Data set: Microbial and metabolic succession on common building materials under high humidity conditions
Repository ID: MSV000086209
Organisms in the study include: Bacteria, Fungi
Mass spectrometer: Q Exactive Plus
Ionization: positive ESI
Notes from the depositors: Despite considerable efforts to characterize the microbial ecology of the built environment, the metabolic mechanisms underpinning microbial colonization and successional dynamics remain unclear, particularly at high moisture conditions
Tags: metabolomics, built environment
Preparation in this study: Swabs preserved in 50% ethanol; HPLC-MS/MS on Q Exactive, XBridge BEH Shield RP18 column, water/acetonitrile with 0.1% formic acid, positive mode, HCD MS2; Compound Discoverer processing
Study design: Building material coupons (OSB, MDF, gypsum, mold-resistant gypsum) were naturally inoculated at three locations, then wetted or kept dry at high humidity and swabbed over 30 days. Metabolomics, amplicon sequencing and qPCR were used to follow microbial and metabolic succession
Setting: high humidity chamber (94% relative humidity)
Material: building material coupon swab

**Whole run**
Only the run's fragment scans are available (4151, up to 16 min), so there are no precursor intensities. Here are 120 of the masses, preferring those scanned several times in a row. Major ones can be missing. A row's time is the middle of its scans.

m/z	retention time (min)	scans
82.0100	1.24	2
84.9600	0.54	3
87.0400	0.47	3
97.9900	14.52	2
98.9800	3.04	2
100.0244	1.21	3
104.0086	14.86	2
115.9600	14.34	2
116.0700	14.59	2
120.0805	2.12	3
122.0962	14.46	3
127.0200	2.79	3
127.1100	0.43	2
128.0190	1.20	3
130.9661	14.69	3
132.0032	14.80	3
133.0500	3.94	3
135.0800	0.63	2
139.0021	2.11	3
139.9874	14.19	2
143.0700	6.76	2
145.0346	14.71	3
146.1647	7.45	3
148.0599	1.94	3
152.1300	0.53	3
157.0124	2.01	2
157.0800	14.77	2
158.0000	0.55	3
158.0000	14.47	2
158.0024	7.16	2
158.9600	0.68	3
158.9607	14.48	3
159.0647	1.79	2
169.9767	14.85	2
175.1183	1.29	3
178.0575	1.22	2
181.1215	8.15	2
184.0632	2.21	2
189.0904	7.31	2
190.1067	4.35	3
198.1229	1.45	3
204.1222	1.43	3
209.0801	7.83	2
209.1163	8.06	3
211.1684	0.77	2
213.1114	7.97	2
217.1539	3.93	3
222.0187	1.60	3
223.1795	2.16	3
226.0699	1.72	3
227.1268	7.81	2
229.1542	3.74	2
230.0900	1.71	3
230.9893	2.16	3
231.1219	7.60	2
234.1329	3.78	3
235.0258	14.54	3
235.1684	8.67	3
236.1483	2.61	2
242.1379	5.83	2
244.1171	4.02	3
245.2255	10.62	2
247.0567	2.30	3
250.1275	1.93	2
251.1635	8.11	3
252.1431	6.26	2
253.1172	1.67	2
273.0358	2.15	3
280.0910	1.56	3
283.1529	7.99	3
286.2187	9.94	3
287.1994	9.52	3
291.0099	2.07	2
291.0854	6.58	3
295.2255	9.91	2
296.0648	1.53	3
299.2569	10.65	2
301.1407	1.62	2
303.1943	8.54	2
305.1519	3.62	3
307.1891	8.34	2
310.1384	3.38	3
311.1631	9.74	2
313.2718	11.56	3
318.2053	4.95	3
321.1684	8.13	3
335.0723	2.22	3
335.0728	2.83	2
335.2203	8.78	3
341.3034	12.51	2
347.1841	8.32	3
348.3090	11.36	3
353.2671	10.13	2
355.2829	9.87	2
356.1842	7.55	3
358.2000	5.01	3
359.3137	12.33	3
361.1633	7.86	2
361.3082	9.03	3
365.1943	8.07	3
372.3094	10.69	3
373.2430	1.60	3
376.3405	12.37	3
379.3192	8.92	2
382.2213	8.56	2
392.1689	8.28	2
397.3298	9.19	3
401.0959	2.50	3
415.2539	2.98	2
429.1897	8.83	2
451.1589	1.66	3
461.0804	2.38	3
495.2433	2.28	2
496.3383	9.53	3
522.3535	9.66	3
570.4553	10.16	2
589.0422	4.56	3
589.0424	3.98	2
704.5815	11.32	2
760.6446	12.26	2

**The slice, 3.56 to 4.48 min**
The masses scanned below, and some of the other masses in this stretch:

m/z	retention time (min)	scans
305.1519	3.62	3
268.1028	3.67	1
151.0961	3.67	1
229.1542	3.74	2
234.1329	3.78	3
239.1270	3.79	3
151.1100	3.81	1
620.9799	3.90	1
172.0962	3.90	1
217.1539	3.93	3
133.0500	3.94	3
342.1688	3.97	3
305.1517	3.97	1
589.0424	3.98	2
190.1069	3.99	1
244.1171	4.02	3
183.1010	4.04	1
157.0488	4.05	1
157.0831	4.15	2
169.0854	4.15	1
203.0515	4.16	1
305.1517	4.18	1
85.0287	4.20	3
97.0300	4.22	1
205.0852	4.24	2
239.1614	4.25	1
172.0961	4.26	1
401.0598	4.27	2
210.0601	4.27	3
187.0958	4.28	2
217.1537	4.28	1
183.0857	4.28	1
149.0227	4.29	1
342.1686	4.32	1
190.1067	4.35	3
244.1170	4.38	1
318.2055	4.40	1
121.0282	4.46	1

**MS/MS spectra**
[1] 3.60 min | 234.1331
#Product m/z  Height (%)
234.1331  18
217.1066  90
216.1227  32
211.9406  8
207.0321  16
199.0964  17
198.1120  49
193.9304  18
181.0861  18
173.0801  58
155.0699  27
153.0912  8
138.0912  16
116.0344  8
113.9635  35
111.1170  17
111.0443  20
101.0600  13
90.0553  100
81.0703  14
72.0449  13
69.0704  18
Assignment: Fragments: 217.1066 C10H17O5+, 173.0801 C8H13O4+, 90.0553 C3H8NO2+. Likely formula C10H19NO5 ([M+H]+, ion C10H20NO5+).

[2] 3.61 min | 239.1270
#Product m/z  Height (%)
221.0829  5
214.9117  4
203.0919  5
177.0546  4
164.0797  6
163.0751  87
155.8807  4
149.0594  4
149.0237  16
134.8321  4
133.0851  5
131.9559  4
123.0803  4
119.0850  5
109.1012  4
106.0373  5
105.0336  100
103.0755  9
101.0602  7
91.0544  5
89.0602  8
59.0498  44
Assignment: Likely formula C13H18O4 ([M+H]+, ion C13H19O4+).
Structure candidates for C13H18O4 [M+H]+, most likely first: 2-[2-(2-methoxyethoxy)ethoxy]-1-phenylethanone, COCCOCCOCC(=O)c1ccccc1 0.14 | 1-(2-hydroxypropoxy)propan-2-yl benzoate, CC(O)COCC(C)OC(=O)c1ccccc1 0.09 | other 0.77

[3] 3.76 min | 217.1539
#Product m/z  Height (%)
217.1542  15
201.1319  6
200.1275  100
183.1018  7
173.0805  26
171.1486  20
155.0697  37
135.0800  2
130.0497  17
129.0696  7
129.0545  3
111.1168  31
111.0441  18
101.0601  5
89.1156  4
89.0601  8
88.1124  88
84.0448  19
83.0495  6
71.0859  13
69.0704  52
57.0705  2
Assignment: Likely formula C10H20N2O3 ([M+H]+, ion C10H21N2O3+). Class: Carboxylic acids and derivatives.
Structure candidates for C10H20N2O3 [M+H]+, most likely first: 2-amino-5-oxo-5-(pentylamino)pentanoic acid, CCCCCNC(=O)CCC(N)C(=O)O 0.13 | CC(C)CCNC(=O)CCC(N)C(=O)O (in silico) 0.03 | other 0.84

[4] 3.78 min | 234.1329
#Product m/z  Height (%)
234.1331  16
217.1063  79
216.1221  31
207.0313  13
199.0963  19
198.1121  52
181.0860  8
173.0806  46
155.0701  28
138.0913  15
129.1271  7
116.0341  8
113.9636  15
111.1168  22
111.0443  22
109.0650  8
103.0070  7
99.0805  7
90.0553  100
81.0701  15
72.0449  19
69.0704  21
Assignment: Fragments: 217.1063 C10H17O5+, 198.1121 C10H16NO3+, 90.0553 C3H8NO2+. Likely formula C10H19NO5 ([M+H]+, ion C10H20NO5+).

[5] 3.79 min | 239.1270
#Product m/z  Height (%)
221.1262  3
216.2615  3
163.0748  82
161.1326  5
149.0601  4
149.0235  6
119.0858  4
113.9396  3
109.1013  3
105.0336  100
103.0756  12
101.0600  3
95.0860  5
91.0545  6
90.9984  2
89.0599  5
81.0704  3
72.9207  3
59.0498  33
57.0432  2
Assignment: Fragment formulas: 163.0748 C10H11O2+, 105.0336 C7H5O+, 103.0756 C5H11O2+, 59.0498 C3H7O+. Likely formula C13H18O4 ([M+H]+, ion C13H19O4+).
Structure candidates for C13H18O4 [M+H]+, most likely first: 2-[2-(2-methoxyethoxy)ethoxy]-1-phenylethanone, COCCOCCOCC(=O)c1ccccc1 0.14 | 1-(2-hydroxypropoxy)propan-2-yl benzoate, CC(O)COCC(C)OC(=O)c1ccccc1 0.09 | other 0.77

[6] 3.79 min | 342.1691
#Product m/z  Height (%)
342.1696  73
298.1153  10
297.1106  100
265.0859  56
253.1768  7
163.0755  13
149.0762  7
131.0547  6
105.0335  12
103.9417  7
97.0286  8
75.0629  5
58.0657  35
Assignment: Fragment formulas: 297.1106 C18H17O4+, 265.0859 C17H13O3+, 58.0657 C3H8N+. Composition C20H24NO4+; not identified further. Class: Aporphines.

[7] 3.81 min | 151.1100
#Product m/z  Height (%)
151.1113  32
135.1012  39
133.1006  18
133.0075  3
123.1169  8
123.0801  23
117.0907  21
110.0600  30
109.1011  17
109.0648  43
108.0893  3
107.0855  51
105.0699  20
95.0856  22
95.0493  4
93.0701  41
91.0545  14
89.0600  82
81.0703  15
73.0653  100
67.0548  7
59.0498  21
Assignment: Fragment formulas: 107.0855 C8H11+, 73.0653 C4H9O+. Composition C10H15O+; not identified further.

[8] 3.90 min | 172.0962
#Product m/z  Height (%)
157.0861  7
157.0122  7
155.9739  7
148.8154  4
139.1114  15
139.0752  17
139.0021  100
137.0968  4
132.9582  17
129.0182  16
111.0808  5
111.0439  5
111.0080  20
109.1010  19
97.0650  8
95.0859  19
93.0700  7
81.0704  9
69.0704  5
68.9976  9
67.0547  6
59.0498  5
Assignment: Best ion formula, uncertain: C8H14NO3+. Some main peaks are unassigned, so the spectrum may be mixed.

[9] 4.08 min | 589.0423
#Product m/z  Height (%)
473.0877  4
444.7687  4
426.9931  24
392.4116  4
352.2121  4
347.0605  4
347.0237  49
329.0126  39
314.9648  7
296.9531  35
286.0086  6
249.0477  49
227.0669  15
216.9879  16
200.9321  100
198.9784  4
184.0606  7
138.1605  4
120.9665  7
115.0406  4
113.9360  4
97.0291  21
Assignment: Fragment formulas: 216.9879 C5H7NaO6P+, 97.0291 C5H5O2+. [M+Na]+, C15H24N2O17P2, c1(=O)nc(O)ccn1C1OC(COP(=O)(O)OP(=O)(O)OC2OC(CO)C(O)C(O)C2O)C(O)C1O, Uridine diphosphate glucose [level 2] Stereochemistry is not determined.

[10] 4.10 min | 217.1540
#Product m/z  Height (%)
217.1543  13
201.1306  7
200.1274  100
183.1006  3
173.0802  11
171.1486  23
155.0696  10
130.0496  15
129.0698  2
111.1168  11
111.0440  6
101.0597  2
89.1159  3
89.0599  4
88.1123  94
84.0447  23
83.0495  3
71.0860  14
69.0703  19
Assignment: Fragment formulas: 200.1274 C10H18NO3+, 171.1486 C9H19N2O+, 88.1123 C5H14N+. Likely formula C10H20N2O3 ([M+H]+, ion C10H21N2O3+). Class: Carboxylic acids and derivatives.
Structure candidates for C10H20N2O3 [M+H]+, most likely first: 2-amino-5-oxo-5-(pentylamino)pentanoic acid, CCCCCNC(=O)CCC(N)C(=O)O 0.17 | CC(C)CCNC(=O)CCC(N)C(=O)O (in silico) 0.08 | 2-amino-5-(2-methylbutylamino)-5-oxopentanoic acid, CCC(C)CNC(=O)CCC(N)C(=O)O (in silico) 0.05 | other 0.70

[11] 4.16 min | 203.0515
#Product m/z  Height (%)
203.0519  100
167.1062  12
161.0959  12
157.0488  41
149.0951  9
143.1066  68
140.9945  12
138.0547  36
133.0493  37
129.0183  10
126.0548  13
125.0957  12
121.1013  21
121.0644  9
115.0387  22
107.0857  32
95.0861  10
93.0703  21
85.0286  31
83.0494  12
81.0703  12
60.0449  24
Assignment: Best ion formula, uncertain: C6H12NaO6+. The call may need more than this one scan.

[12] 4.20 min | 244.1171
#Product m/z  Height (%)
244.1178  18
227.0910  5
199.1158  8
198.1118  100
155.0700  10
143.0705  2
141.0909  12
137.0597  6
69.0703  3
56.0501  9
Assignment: Fragments: 198.1118 C10H16NO3+, 155.0700 C8H11O3+, 141.0909 C8H13O2+, 56.0501 C3H6N+. Composition C11H18NO5+; not identified further.

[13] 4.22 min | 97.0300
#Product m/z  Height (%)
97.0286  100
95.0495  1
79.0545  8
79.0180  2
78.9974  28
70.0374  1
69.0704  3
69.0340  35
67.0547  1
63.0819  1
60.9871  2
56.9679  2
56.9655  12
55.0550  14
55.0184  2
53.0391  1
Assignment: Fragment formulas: 79.0180 C5H3O+, 69.0340 C4H5O+, 55.0184 C3H3O+. Likely formula C5H4O2 ([M+H]+, ion C5H5O2+).

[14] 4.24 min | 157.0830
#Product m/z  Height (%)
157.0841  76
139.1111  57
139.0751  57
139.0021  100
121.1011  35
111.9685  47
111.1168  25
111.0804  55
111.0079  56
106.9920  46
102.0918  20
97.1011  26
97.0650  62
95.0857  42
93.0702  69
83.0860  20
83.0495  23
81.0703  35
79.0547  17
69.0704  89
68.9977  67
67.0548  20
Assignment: Best ion formula, uncertain: C6H14NaO3+. Another ion of the same compound would help confirm this.

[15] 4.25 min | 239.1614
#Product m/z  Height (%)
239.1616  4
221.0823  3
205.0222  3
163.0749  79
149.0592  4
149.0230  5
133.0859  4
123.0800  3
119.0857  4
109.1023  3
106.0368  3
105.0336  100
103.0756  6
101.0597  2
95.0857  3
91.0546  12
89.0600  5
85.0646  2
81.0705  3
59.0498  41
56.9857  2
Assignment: Best ion formula, uncertain: C12H24NaO3+. Another ion of the same compound would help confirm this.

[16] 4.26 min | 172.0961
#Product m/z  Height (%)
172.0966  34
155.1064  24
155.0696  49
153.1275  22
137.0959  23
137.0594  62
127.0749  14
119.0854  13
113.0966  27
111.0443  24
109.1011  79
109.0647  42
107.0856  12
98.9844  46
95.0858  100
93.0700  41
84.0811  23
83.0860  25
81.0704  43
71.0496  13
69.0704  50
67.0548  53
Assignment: Assigned product ions: 137.0594 C8H9O2+, 95.0858 C7H11+. Composition C8H14NO3+; not identified further.

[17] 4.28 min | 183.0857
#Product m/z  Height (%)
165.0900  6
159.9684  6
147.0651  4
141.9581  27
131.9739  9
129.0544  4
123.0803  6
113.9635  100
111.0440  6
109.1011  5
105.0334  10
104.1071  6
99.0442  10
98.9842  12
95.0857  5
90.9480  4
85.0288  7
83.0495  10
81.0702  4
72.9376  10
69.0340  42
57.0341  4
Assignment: Fragment formulas: 83.0495 C5H7O+, 69.0340 C4H5O+. Composition C6H15O6+; not identified further. Some main peaks are unassigned, so the spectrum may be mixed.

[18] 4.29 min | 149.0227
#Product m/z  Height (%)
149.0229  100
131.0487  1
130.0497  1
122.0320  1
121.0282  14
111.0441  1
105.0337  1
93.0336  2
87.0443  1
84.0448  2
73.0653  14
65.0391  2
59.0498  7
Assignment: Mass differences fit CO to 121.0282. Assigned product ions: 121.0282 C7H5O2+, 93.0336 C6H5O+, 65.0391 C5H5+. Composition C8H5O3+; not identified further.

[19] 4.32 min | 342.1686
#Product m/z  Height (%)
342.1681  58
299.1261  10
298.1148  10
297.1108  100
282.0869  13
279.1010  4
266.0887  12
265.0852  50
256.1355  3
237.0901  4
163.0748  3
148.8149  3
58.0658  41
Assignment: Mass differences fit C2H7N to 297.1108. Assigned ions: 297.1108 C18H17O4+, 265.0852 C17H13O3+. Composition C20H24NO4+; not identified further. Class: Aporphines.

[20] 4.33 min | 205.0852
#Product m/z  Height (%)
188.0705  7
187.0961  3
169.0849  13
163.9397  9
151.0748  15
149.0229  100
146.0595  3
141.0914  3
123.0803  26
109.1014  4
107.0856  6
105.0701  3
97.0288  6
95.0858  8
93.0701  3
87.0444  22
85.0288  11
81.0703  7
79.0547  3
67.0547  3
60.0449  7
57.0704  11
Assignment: Mass differences fit C4H8 to 149.0229. Fragments: 151.0748 C9H11O2+, 149.0229 C8H5O3+, 123.0803 C8H11O+, 87.0444 C4H7O2+. Tentatively Monobutyl phthalate, CCCCOC(=O)c1ccccc1C(=O)O (C12H14O4, [M+H-H2O]+).
Structure candidates for C12H14O4 [M+H-H2O]+, most likely first: Monobutyl phthalate, CCCCOC(=O)c1ccccc1C(=O)O 0.63 | Diethyl phthalate, CCOC(=O)c1ccccc1C(=O)OCC 0.04 | other 0.33

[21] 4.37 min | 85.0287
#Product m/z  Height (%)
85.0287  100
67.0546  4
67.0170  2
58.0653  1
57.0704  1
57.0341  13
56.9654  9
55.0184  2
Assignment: Mass differences fit CO to 57.0341, CH2O to 55.0184. By mass alone: 57.0341 C3H5O+, 55.0184 C3H3O+. Formula: undetermined. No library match.

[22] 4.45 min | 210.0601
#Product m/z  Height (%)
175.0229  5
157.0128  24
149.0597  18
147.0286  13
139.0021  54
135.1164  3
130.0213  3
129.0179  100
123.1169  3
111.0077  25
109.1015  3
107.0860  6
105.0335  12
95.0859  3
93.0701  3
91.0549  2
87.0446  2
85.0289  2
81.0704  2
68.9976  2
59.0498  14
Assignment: Likely Citric acid, O=C(O)CC(O)(CC(=O)O)C(=O)O (C6H8O7, [M+NH4]+). Class: Carboxylic acids and derivatives.
Structure candidates for C6H8O7 [M+NH4]+, most likely first: Citric acid, O=C(O)CC(O)(CC(=O)O)C(=O)O 0.84 | other 0.16

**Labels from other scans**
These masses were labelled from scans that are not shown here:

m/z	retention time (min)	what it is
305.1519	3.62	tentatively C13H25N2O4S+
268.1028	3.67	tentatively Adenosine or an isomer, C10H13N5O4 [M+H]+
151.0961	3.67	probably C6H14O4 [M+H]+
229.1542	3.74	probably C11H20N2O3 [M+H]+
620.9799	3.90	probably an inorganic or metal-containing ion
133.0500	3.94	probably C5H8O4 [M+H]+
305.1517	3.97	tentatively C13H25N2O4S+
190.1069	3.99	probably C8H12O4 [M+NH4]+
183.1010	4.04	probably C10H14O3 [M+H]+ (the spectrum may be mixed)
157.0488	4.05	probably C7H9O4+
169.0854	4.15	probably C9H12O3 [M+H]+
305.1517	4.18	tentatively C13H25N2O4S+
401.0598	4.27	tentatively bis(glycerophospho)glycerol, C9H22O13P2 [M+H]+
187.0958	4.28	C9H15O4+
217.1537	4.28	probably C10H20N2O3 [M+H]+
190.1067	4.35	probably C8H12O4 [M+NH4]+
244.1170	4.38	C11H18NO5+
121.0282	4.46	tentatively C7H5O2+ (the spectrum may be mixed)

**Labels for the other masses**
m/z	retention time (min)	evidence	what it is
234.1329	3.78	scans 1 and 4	probably C10H19NO5 [M+H]+
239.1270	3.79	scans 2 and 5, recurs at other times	probably C13H18O4 [M+H]+ (perhaps background, or a peak's tail)
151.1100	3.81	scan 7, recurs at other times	C10H15O+ (perhaps background, or a peak's tail)
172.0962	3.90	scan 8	tentatively C8H14NO3+ (the spectrum may be mixed)
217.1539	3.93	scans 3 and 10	probably C10H20N2O3 [M+H]+
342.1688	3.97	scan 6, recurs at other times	C20H24NO4+ (perhaps background, or a peak's tail)
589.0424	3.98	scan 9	putatively Uridine diphosphate glucose or an isomer, C15H24N2O17P2 [M+Na]+
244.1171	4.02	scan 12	C11H18NO5+
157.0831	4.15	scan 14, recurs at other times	tentatively C6H14NaO3+ (perhaps background, or a peak's tail)
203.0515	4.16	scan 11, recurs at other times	tentatively C6H12NaO6+ (perhaps background, or a peak's tail)
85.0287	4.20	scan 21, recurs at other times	unlabelled (perhaps background, or a peak's tail)
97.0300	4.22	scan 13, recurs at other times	probably C5H4O2 [M+H]+ (perhaps background, or a peak's tail)
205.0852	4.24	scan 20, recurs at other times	tentatively Monobutyl phthalate, C12H14O4 [M+H-H2O]+, usually a lab contaminant (perhaps background, or a peak's tail)
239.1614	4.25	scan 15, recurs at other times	tentatively C12H24NaO3+ (perhaps background, or a peak's tail)
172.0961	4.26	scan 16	C8H14NO3+
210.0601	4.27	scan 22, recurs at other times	likely Citric acid, C6H8O7 [M+NH4]+ (perhaps background, or a peak's tail)
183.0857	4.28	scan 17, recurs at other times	probably C6H15O6+ (the spectrum may be mixed) (perhaps background, or a peak's tail)
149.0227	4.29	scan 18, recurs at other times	probably C8H5O3+ (perhaps background, or a peak's tail)
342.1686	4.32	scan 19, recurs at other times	C20H24NO4+ (perhaps background, or a peak's tail)
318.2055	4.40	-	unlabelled